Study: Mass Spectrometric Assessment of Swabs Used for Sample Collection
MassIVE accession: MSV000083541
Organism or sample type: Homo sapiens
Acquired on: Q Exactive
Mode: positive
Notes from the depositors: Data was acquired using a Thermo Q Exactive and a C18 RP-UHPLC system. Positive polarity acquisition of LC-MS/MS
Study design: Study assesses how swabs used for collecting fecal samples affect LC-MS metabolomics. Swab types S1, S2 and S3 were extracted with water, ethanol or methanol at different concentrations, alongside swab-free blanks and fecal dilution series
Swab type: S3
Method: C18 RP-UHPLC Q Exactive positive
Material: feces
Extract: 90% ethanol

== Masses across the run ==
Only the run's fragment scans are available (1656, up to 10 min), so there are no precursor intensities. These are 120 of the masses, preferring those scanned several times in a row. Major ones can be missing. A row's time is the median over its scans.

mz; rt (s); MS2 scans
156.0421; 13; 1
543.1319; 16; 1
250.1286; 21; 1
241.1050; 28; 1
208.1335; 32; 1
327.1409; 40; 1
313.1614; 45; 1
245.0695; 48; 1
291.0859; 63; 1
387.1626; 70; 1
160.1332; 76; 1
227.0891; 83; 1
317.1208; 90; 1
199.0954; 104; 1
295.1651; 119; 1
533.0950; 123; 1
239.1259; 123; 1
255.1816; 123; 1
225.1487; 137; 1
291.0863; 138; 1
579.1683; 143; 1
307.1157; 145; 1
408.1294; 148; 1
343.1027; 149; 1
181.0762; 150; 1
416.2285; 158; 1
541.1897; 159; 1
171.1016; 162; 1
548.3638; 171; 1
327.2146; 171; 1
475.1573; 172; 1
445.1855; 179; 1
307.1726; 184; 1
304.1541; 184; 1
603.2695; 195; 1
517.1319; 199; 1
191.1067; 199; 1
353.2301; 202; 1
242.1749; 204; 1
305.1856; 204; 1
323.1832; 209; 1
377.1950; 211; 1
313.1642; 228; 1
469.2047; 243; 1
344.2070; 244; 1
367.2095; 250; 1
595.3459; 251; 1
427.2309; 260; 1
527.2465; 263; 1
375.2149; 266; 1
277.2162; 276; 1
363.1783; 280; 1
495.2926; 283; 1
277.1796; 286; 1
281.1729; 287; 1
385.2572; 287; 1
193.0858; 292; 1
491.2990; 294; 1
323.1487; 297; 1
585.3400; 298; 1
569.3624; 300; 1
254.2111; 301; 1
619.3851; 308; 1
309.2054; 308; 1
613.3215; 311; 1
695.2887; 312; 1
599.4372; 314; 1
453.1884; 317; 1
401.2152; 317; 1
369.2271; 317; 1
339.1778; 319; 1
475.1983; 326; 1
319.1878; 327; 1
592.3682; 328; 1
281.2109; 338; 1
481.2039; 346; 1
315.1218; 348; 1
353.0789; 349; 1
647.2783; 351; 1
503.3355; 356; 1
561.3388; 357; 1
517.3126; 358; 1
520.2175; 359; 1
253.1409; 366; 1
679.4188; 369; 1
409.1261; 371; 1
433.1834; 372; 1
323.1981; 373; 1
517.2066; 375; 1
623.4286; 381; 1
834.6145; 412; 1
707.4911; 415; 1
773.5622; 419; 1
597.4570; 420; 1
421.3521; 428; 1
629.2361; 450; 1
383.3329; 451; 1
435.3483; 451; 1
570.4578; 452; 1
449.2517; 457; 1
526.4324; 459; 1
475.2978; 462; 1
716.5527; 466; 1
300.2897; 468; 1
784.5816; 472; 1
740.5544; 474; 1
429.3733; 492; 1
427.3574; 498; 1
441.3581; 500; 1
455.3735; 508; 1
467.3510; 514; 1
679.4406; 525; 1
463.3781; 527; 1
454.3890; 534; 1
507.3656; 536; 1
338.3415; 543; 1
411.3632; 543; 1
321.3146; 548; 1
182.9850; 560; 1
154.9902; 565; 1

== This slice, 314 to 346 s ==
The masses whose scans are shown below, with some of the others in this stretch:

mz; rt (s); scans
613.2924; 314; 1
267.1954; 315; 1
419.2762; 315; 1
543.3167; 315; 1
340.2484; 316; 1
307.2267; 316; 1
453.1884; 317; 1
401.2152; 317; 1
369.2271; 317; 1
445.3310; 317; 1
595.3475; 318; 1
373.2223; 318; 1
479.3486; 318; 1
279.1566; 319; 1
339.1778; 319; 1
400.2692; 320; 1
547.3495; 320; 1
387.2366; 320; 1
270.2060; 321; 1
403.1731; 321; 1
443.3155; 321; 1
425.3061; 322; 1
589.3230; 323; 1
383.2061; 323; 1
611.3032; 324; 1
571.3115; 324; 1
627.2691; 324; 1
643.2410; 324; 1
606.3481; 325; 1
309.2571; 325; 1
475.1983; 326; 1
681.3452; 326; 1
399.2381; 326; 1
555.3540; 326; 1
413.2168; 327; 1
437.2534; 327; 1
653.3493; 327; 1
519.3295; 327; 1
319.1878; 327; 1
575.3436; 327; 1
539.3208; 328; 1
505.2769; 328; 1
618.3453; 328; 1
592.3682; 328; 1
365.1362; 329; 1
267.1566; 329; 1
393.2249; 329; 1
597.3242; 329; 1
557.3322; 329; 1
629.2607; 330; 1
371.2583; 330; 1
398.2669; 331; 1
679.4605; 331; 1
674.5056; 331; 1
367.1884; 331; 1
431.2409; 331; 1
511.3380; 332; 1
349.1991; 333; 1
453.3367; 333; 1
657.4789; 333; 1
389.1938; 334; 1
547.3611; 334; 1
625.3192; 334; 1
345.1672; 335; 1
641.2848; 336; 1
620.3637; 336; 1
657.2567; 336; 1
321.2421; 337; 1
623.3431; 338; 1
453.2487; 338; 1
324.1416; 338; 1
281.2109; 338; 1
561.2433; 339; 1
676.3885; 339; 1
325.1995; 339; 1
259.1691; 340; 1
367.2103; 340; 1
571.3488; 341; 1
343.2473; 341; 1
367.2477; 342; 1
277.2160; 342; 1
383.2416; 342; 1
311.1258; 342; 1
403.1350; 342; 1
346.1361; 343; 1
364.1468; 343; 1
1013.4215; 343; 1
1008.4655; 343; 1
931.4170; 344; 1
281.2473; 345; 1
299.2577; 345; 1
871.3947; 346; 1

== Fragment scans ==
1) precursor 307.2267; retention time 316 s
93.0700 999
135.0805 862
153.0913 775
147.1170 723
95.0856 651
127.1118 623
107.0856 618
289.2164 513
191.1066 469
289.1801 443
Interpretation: Ion C19H31O3+, likely [M+H]+ of C19H30O3; structure open. (p = 0.78).
Annotated peaks:
289.2164 = C19H29O2+ loss of H2O
191.1066 = C12H15O2+
153.0913 = C9H13O2+
147.1170 = C11H15+
135.0805 = C9H11O+
127.1118 = C8H15O+
107.0856 = C8H11+
95.0856 = C7H11+
93.0700 = C7H9+

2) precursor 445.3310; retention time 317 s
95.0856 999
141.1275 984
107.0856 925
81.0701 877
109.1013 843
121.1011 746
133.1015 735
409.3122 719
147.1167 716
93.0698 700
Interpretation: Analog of Ergosterol peroxide (CC(C)C(C)C=CC(C)C1CCC2C1(C)CCC1C23C=CC2(CC(O)CCC12C)OO3); mass difference +15.9949, +O. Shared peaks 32, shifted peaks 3. Formula C28H44O4, [M+H]+. The link is tentative.
Annotated peaks:
409.3122 = C28H41O2+ loss of 2 H2O
147.1167 = C11H15+
133.1015 = C10H13+
109.1013 = C8H13+
107.0856 = C8H11+
95.0856 = C7H11+
93.0698 = C7H9+
81.0701 = C6H9+

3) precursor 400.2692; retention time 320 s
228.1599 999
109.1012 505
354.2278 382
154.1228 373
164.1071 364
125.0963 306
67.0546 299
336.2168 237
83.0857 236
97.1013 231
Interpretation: Composition C21H38NO6+; not identified further. (p = 0.91).
Annotated peaks:
354.2278 = C19H32NO5+ loss of C2H6O
336.2168 = C19H30NO4+
228.1599 = C12H22NO3+
164.1071 = C10H14NO+
154.1228 = C9H16NO+
125.0963 = C8H13O+
109.1012 = C8H13+
97.1013 = C7H13+
83.0857 = C6H11+
67.0546 = C5H7+

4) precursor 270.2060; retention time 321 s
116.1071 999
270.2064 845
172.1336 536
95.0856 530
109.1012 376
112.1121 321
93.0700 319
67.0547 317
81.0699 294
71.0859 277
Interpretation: Composition C15H28NO3+; not identified further. (p = 1.00).
Annotated peaks:
270.2064 = C15H28NO3+ precursor
172.1336 = C9H18NO2+ loss of C6H10O
116.1071 = C6H14NO+
112.1121 = C7H14N+
109.1012 = C8H13+
95.0856 = C7H11+
93.0700 = C7H9+
81.0699 = C6H9+
71.0859 = C5H11+
67.0547 = C5H7+

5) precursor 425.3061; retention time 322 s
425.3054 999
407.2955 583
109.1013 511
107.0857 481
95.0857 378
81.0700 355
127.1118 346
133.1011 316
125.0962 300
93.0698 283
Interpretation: Ion formula probably C28H41O3+. (p = 0.87).
Annotated peaks:
425.3054 = C28H41O3+ precursor
407.2955 = C28H39O2+ loss of H2O
133.1011 = C10H13+
127.1118 = C8H15O+
125.0962 = C8H13O+
109.1013 = C8H13+
107.0857 = C8H11+
95.0857 = C7H11+
93.0698 = C7H9+
81.0700 = C6H9+

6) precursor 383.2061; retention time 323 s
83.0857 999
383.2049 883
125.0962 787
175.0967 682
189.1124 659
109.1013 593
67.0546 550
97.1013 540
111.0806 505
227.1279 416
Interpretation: Precursor ion composition C20H31O7+; no structure assigned.
Annotated peaks:
383.2049 = C20H31O7+ precursor
227.1279 = C12H19O4+
189.1124 = C9H17O4+
175.0967 = C8H15O4+
125.0962 = C8H13O+
111.0806 = C7H11O+
109.1013 = C8H13+
97.1013 = C7H13+
83.0857 = C6H11+
67.0546 = C5H7+

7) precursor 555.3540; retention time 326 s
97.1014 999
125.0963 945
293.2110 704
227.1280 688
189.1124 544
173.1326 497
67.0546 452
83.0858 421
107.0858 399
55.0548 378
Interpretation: Ion formula probably C30H51O9+. (p = 0.78).
Annotated peaks:
293.2110 = C18H29O3+
227.1280 = C12H19O4+
189.1124 = C9H17O4+
173.1326 = C13H17+
125.0963 = C8H13O+
107.0858 = C8H11+
97.1014 = C7H13+
83.0858 = C6H11+
67.0546 = C5H7+
55.0548 = C4H7+

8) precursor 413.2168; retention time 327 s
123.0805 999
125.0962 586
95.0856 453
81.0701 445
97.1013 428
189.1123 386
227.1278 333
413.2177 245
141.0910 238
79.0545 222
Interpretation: Ranked ion formulas (unconfirmed): C21H33O8+ 0.83. Top candidate: [M+H]+ of C21H32O8. Under C21H33O8+: fragments: 227.1278 C12H19O4+, 189.1123 C9H17O4+, 141.0910 C8H13O2+, 125.0962 C8H13O+, 123.0805 C8H11O+, 97.1013 C7H13+, 95.0856 C7H11+, 81.0701 C6H9+, 79.0545 C6H7+. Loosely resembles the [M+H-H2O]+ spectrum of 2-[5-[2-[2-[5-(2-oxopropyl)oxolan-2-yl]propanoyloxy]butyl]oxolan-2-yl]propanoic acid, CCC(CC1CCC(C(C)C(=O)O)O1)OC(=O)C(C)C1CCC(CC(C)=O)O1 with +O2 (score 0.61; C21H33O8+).

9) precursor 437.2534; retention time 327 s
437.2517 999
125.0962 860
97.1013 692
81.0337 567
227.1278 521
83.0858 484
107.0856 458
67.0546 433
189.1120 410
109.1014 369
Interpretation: Ranked ion formulas (unconfirmed): C24H37O7+ 0.83. Top candidate: [M+H]+ of C24H36O7. Under C24H37O7+: peaks explained: 227.1278 C12H19O4+, 189.1120 C9H17O4+, 125.0962 C8H13O+, 109.1014 C8H13+, 107.0856 C8H11+, 97.1013 C7H13+, 83.0858 C6H11+, 81.0337 C5H5O+, 67.0546 C5H7+.

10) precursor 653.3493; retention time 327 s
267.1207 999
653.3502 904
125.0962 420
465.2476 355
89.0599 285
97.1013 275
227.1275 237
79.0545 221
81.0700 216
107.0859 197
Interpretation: Ion formula probably C32H54NaO12+. (p = 0.59).
Annotated peaks:
653.3502 = C32H54NaO12+ precursor
267.1207 = C12H20NaO5+
227.1275 = C12H19O4+
125.0962 = C8H13O+
107.0859 = C8H11+
97.1013 = C7H13+
89.0599 = C4H9O2+
81.0700 = C6H9+
79.0545 = C6H7+

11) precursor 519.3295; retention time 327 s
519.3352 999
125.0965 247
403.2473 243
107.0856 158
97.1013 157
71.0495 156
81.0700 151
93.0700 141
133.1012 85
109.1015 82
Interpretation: Ion formula probably C30H47O7+. This scan alone may not settle the call. (p = 0.67).
Annotated peaks:
519.3352 = C30H47O7+ precursor
403.2473 = C24H35O5+
133.1012 = C10H13+
125.0965 = C8H13O+
109.1015 = C8H13+
107.0856 = C8H11+
97.1013 = C7H13+
93.0700 = C7H9+
81.0700 = C6H9+
71.0495 = C4H7O+

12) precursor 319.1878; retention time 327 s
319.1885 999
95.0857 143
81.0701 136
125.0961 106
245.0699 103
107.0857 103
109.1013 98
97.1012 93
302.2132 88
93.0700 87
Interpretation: Ion formula probably C17H28NaO4+. (p = 0.57).
Annotated peaks:
319.1885 = C17H28NaO4+ precursor
125.0961 = C8H13O+
109.1013 = C8H13+
107.0857 = C8H11+
97.1012 = C7H13+
95.0857 = C7H11+
93.0700 = C7H9+
81.0701 = C6H9+

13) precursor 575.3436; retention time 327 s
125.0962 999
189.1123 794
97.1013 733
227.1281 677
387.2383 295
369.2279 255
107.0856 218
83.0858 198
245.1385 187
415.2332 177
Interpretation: Ion formula probably C29H51O11+.
Annotated peaks:
415.2332 = C21H35O8+
387.2383 = C20H35O7+
369.2279 = C20H33O6+
245.1385 = C12H21O5+
227.1281 = C12H19O4+
189.1123 = C9H17O4+
125.0962 = C8H13O+
107.0856 = C8H11+
97.1013 = C7H13+
83.0858 = C6H11+

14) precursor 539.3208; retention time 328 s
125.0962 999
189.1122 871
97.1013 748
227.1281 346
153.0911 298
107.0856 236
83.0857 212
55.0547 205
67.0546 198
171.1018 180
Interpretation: Ion formula probably C29H47O9+. This ion alone may not settle the call. (p = 0.88).
Annotated peaks:
227.1281 = C12H19O4+
189.1122 = C9H17O4+
171.1018 = C9H15O3+
153.0911 = C9H13O2+
125.0962 = C8H13O+
107.0856 = C8H11+
97.1013 = C7H13+
83.0857 = C6H11+
67.0546 = C5H7+
55.0547 = C4H7+

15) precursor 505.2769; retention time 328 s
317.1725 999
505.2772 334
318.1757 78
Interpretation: Ion C26H42NaO8+, likely [M+Na]+ of C26H42O8; structure open. (p = 0.96).
Annotated peaks:
505.2772 = C26H42NaO8+ precursor
317.1725 = C17H26NaO4+

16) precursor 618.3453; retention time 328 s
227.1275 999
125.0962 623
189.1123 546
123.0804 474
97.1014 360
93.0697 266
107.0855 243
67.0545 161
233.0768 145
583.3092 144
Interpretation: Mass differences fit H2O + NH3 to 583.3092. Low-mass fragments fit 125.0962 C8H13O+, 123.0804 C8H11O+, 107.0855 C8H11+, 97.1014 C7H13+, 93.0697 C7H9+, 67.0545 C5H7+. Ranked ion formulas (unconfirmed): C30H52NO12+ 0.16.

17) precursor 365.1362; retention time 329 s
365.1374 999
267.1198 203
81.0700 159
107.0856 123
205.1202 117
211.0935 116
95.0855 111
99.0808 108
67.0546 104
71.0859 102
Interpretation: Ion formula probably C20H22NaO5+. This scan alone may not settle the call. (p = 0.71).
Annotated peaks:
365.1374 = C20H22NaO5+ precursor
211.0935 = C9H16NaO4+
107.0856 = C8H11+
99.0808 = C6H11O+
95.0855 = C7H11+
81.0700 = C6H9+
71.0859 = C5H11+
67.0546 = C5H7+

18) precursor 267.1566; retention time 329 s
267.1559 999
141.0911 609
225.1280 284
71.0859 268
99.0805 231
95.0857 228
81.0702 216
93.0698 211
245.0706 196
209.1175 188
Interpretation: Ion C13H24NaO4+, likely [M+Na]+ of C13H24O4; structure open. This ion alone may not settle the call. (p = 0.79).
Annotated peaks:
267.1559 = C13H24NaO4+ precursor
141.0911 = C8H13O2+
99.0805 = C6H11O+
95.0857 = C7H11+
93.0698 = C7H9+
81.0702 = C6H9+
71.0859 = C5H11+

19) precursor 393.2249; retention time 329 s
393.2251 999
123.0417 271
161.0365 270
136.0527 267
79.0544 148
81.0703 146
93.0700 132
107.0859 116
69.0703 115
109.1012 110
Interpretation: Low-mass fragments fit 109.1012 C8H13+, 107.0859 C8H11+, 93.0700 C7H9+, 81.0703 C6H9+, 79.0544 C6H7+, 69.0703 C5H9+.

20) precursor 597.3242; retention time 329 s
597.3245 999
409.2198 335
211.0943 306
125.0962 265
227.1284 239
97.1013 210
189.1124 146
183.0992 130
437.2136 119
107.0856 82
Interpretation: Ion formula probably C29H50NaO11+.
Annotated peaks:
597.3245 = C29H50NaO11+ precursor
437.2136 = C21H34NaO8+
409.2198 = C20H34NaO7+
227.1284 = C12H19O4+
211.0943 = C9H16NaO4+
189.1124 = C9H17O4+
183.0992 = C8H16NaO3+
125.0962 = C8H13O+
107.0856 = C8H11+
97.1013 = C7H13+

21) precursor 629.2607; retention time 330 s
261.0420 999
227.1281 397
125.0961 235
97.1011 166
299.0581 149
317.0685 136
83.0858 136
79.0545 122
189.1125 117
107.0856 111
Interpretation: Low-mass fragments fit 125.0961 C8H13O+, 107.0856 C8H11+, 97.1011 C7H13+, 83.0858 C6H11+, 79.0545 C6H7+.

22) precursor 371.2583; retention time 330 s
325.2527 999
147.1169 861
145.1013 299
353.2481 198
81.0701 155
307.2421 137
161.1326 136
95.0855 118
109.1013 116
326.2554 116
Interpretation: Composition C24H35O3+; not identified further. (p = 1.00).
Annotated peaks:
353.2481 = C24H33O2+ loss of H2O
325.2527 = C23H33O+ loss of CH2O2
307.2421 = C23H31+ loss of CH2O2 + H2O
161.1326 = C12H17+
147.1169 = C11H15+
145.1013 = C11H13+
109.1013 = C8H13+
95.0855 = C7H11+
81.0701 = C6H9+

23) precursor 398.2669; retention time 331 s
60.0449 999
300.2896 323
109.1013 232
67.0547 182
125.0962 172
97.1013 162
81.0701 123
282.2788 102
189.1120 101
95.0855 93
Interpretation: A weak lead: SPBP 18:0;O3, C18H40NO6P, [M+H]+. (p = 0.60).
Annotated peaks:
300.2896 = C18H38NO2+ loss of H3PO4
125.0962 = C8H13O+
109.1013 = C8H13+
97.1013 = C7H13+
95.0855 = C7H11+
81.0701 = C6H9+
67.0547 = C5H7+
60.0449 = C2H6NO+

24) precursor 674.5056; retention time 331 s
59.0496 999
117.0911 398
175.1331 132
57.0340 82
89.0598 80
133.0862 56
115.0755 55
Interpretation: [M+NH4]+ of C33H68O12: PPG (11), CC(O)COC(C)COC(C)COC(C)COC(C)COC(C)COC(C)COC(C)COC(C)COC(C)COC(C)CO. (p = 0.93). Class: Organooxygen compounds.
Chance of each structure for C33H68O12 [M+NH4]+:
PPG (11), CC(O)COC(C)COC(C)COC(C)COC(C)COC(C)COC(C)COC(C)COC(C)COC(C)COC(C)CO (0.93)
none of these (0.07)
Annotated peaks:
175.1331 = C9H19O3+
133.0862 = C6H13O3+
117.0911 = C6H13O2+
115.0755 = C6H11O2+
89.0598 = C4H9O2+
59.0496 = C3H7O+
57.0340 = C3H5O+

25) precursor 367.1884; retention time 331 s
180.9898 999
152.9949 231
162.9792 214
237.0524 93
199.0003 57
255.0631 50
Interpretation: Ion C16H32O7P+, likely [M+H]+ of C16H31O7P; structure open. (p = 0.94). Class: Organic phosphonic acids and derivatives.
Chance of each structure for C16H31O7P [M+H]+:
CCCCOC(=O)CC(C(=O)O)P(=O)(OCCCC)OCCCC (in silico) (0.07)
CCCCOC(=O)CC(C(=O)OCCCC)P(=O)(OCC)OCC (in silico) (0.05)
none of these (0.88)
Annotated peaks:
255.0631 = C8H16O7P+
237.0524 = C8H14O6P+
199.0003 = C4H8O7P+
180.9898 = C4H6O6P+
162.9792 = C4H4O5P+
152.9949 = C3H6O5P+

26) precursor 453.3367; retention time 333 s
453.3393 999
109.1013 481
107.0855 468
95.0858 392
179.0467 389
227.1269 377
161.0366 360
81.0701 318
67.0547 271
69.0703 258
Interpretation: Composition C30H45O3+; not identified further. (p = 0.97).
Annotated peaks:
453.3393 = C30H45O3+ precursor
109.1013 = C8H13+
107.0855 = C8H11+
95.0858 = C7H11+
81.0701 = C6H9+
69.0703 = C5H9+
67.0547 = C5H7+

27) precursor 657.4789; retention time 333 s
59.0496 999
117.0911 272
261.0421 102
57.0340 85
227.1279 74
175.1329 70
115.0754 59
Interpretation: Elutes with scan 24, and the two masses fit one molecule, C33H68O12, as [M+NH4]+ there and [M+H]+ here. [M+H]+ of C33H68O12: PPG (11), CC(O)COC(C)COC(C)COC(C)COC(C)COC(C)COC(C)COC(C)COC(C)COC(C)COC(C)CO. (p = 0.91).
Chance of each structure for C33H68O12 [M+H]+:
PPG (11), CC(O)COC(C)COC(C)COC(C)COC(C)COC(C)COC(C)COC(C)COC(C)COC(C)COC(C)CO (0.91)
none of these (0.09)
Annotated peaks:
227.1279 = C12H19O4+
175.1329 = C9H19O3+
117.0911 = C6H13O2+
115.0754 = C6H11O2+
59.0496 = C3H7O+
57.0340 = C3H5O+

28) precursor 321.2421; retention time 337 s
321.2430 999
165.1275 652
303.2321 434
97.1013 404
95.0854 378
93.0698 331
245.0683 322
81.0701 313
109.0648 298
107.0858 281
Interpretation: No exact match. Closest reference: FA 18:3;O2 ([M+H-H2O]+ 293.2111), shifted by +28.0313 (+C2H4). (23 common, 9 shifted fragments) Ion formula C20H33O3+. The link is tentative.
Annotated peaks:
321.2430 = C20H33O3+ precursor
303.2321 = C20H31O2+ loss of H2O
165.1275 = C11H17O+
109.0648 = C7H9O+
107.0858 = C8H11+
97.1013 = C7H13+
95.0854 = C7H11+
93.0698 = C7H9+
81.0701 = C6H9+

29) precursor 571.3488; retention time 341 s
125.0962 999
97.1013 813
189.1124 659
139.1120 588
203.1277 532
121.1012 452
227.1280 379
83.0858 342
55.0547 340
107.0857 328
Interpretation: Ranked ion formulas (unconfirmed): C30H51O10+ 0.74; C29H52N2O7P+ 0.10. Under C30H51O10+: fragments: 227.1280 C12H19O4+, 203.1277 C10H19O4+, 189.1124 C9H17O4+, 139.1120 C9H15O+, 125.0962 C8H13O+, 107.0857 C8H11+, 97.1013 C7H13+, 83.0858 C6H11+, 55.0547 C4H7+.

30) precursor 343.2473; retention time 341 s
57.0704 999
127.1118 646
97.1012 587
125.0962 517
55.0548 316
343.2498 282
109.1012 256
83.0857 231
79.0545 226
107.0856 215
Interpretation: Ion formula probably C19H35O5+.
Annotated peaks:
343.2498 = C19H35O5+ precursor
127.1118 = C8H15O+
125.0962 = C8H13O+
109.1012 = C8H13+
107.0856 = C8H11+
97.1012 = C7H13+
83.0857 = C6H11+
79.0545 = C6H7+
57.0704 = C4H9+
55.0548 = C4H7+

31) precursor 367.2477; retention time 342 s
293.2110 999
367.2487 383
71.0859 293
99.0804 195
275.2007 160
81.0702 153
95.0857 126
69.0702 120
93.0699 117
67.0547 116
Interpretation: Composition C21H35O5+; not identified further. (p = 0.96).
Annotated peaks:
367.2487 = C21H35O5+ precursor
293.2110 = C18H29O3+ loss of C3H6O2
275.2007 = C18H27O2+ loss of C3H8O3
99.0804 = C6H11O+
95.0857 = C7H11+
93.0699 = C7H9+
81.0702 = C6H9+
71.0859 = C5H11+
69.0702 = C5H9+
67.0547 = C5H7+

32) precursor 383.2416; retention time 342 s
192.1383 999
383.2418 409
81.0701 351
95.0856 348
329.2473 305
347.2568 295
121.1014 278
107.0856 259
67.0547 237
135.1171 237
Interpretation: Ion formula probably C21H35O6+. This ion alone may not settle the call. (p = 0.55).
Annotated peaks:
383.2418 = C21H35O6+ precursor
135.1171 = C10H15+
107.0856 = C8H11+
95.0856 = C7H11+
81.0701 = C6H9+
67.0547 = C5H7+

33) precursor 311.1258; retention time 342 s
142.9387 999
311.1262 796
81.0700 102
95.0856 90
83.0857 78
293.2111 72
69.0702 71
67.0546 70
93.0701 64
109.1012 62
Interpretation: Low-mass fragments fit 109.1012 C8H13+, 95.0856 C7H11+, 93.0701 C7H9+, 83.0857 C6H11+, 81.0700 C6H9+, 69.0702 C5H9+, 67.0546 C5H7+.

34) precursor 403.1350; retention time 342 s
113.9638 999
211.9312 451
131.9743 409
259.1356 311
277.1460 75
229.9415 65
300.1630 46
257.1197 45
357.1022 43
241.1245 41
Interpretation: Probably not a sample metabolite as such: iron adduct ion, FeC16H31N2O4S+. (p = 0.83)

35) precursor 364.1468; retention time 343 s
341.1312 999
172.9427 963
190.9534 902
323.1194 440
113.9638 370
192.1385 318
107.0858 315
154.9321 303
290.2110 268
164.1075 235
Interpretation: Low-mass fragments fit 164.1075 C10H14NO+, 107.0858 C8H11+.

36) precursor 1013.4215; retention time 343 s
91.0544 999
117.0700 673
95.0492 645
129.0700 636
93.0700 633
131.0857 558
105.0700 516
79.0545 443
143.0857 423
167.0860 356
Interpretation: Low-mass fragments fit 143.0857 C11H11+, 131.0857 C10H11+, 129.0700 C10H9+, 117.0700 C9H9+, 105.0700 C8H9+, 95.0492 C6H7O+, 93.0700 C7H9+, 91.0544 C7H7+, 79.0545 C6H7+. Often a marker: 91.0544 (benzyl or tropylium); isomers are possible.

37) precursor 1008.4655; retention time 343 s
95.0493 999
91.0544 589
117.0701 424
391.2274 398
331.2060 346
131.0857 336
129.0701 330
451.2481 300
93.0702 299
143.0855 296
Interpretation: Low-mass fragments fit 143.0855 C11H11+, 131.0857 C10H11+, 129.0701 C10H9+, 117.0701 C9H9+, 95.0493 C6H7O+, 93.0702 C7H9+, 91.0544 C7H7+. Often a marker: 91.0544 (benzyl or tropylium); isomers are possible.

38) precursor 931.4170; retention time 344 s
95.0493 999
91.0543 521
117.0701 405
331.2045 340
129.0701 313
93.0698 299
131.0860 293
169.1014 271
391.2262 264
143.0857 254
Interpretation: Low-mass fragments fit 169.1014 C13H13+, 143.0857 C11H11+, 131.0860 C10H11+, 129.0701 C10H9+, 117.0701 C9H9+, 95.0493 C6H7O+, 93.0698 C7H9+, 91.0543 C7H7+. Often a marker: 91.0543 (benzyl or tropylium); isomers are possible.

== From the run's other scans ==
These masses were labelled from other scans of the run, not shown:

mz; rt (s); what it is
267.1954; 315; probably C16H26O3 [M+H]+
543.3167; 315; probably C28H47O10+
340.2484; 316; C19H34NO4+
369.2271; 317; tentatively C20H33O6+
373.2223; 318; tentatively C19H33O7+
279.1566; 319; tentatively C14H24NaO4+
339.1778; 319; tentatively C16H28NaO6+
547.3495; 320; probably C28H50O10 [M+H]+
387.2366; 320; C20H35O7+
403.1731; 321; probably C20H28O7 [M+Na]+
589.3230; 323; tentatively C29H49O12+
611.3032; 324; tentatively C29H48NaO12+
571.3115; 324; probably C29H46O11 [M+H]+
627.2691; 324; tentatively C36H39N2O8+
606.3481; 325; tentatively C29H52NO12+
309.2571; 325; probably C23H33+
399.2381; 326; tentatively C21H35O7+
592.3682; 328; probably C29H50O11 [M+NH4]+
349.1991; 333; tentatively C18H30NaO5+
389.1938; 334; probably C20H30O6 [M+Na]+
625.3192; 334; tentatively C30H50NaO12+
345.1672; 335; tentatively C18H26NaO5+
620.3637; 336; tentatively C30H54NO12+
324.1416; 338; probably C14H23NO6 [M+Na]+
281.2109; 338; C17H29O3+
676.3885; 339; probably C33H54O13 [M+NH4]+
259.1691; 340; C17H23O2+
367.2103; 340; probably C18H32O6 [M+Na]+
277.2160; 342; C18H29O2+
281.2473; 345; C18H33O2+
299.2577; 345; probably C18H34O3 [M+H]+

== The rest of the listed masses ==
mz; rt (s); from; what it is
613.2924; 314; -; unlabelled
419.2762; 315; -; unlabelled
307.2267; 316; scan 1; probably C19H30O3 [M+H]+
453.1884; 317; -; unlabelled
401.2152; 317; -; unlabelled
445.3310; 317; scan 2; probably C28H44O4 [M+H]+
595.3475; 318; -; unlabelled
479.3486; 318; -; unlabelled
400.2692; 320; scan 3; C21H38NO6+
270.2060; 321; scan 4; C15H28NO3+
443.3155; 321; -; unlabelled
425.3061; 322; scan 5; tentatively C28H41O3+
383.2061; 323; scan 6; C20H31O7+
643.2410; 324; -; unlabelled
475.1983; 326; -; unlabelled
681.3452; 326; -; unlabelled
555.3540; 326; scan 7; tentatively C30H51O9+
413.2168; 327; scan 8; unlabelled
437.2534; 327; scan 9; unlabelled
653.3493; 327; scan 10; tentatively C32H54NaO12+
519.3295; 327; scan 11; tentatively C30H47O7+
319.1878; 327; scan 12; tentatively C17H28NaO4+
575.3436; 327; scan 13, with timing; probably [M+H]+ of the molecule that gives 592.3682 (C29H50O11)
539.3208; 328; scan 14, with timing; probably [M+H-2H2O]+ of the molecule that gives 592.3682 (C29H50O11)
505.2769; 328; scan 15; probably C26H42O8 [M+Na]+
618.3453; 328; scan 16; unlabelled
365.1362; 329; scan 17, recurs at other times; tentatively C20H22NaO5+ (perhaps background, or a peak's tail)
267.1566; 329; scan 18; probably C13H24O4 [M+Na]+
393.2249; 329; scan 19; unlabelled
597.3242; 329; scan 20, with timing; probably [M+Na]+ of the molecule that gives 592.3682 (C29H50O11)
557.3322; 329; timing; probably [M+H-H2O]+ of the molecule that gives 592.3682 (C29H50O11)
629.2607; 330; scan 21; unlabelled
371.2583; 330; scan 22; C24H35O3+
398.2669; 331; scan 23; tentatively SPBP 18:0;O3, C18H40NO6P [M+H]+
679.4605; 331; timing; probably [M+Na]+ of the molecule that gives 657.4789 (PPG (11)), usually a lab contaminant
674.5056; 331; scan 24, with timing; probably [M+NH4]+ of the molecule that gives 657.4789 (PPG (11)), usually a lab contaminant
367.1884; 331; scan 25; probably C16H31O7P [M+H]+
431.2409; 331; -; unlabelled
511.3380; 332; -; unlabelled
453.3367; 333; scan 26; C30H45O3+
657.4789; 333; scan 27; PPG (11), C33H68O12 [M+H]+, usually a lab contaminant
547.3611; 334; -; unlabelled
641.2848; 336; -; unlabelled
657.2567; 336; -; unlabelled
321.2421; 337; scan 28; C20H33O3+
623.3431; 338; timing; probably [M+H-2H2O]+ of the molecule that gives 676.3885 (C33H54O13)
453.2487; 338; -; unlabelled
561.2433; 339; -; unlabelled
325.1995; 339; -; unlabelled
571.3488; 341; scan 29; unlabelled
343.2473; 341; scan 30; tentatively C19H35O5+
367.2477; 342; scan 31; C21H35O5+
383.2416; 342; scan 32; tentatively C21H35O6+
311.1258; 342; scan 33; unlabelled
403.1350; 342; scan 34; probably an iron adduct ion
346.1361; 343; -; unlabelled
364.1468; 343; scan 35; unlabelled
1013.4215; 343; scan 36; unlabelled
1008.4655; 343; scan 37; unlabelled
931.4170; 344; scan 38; unlabelled
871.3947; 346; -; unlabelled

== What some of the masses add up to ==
- At 328 s, 5 masses probably come from one molecule, C29H50O11: 592.3682 [M+NH4]+, 575.3436 [M+H]+, 597.3242 [M+Na]+, 557.3322 [M+H-H2O]+ and 539.3208 [M+H-2H2O]+.
- At 333 s, 3 masses probably come from one molecule, PPG (11) (C33H68O12), usually a lab contaminant: 657.4789 [M+H]+, 679.4605 [M+Na]+ and 674.5056 [M+NH4]+.
- At 339 s, 2 masses probably come from one molecule, C33H54O13: 676.3885 [M+NH4]+ and 623.3431 [M+H-2H2O]+.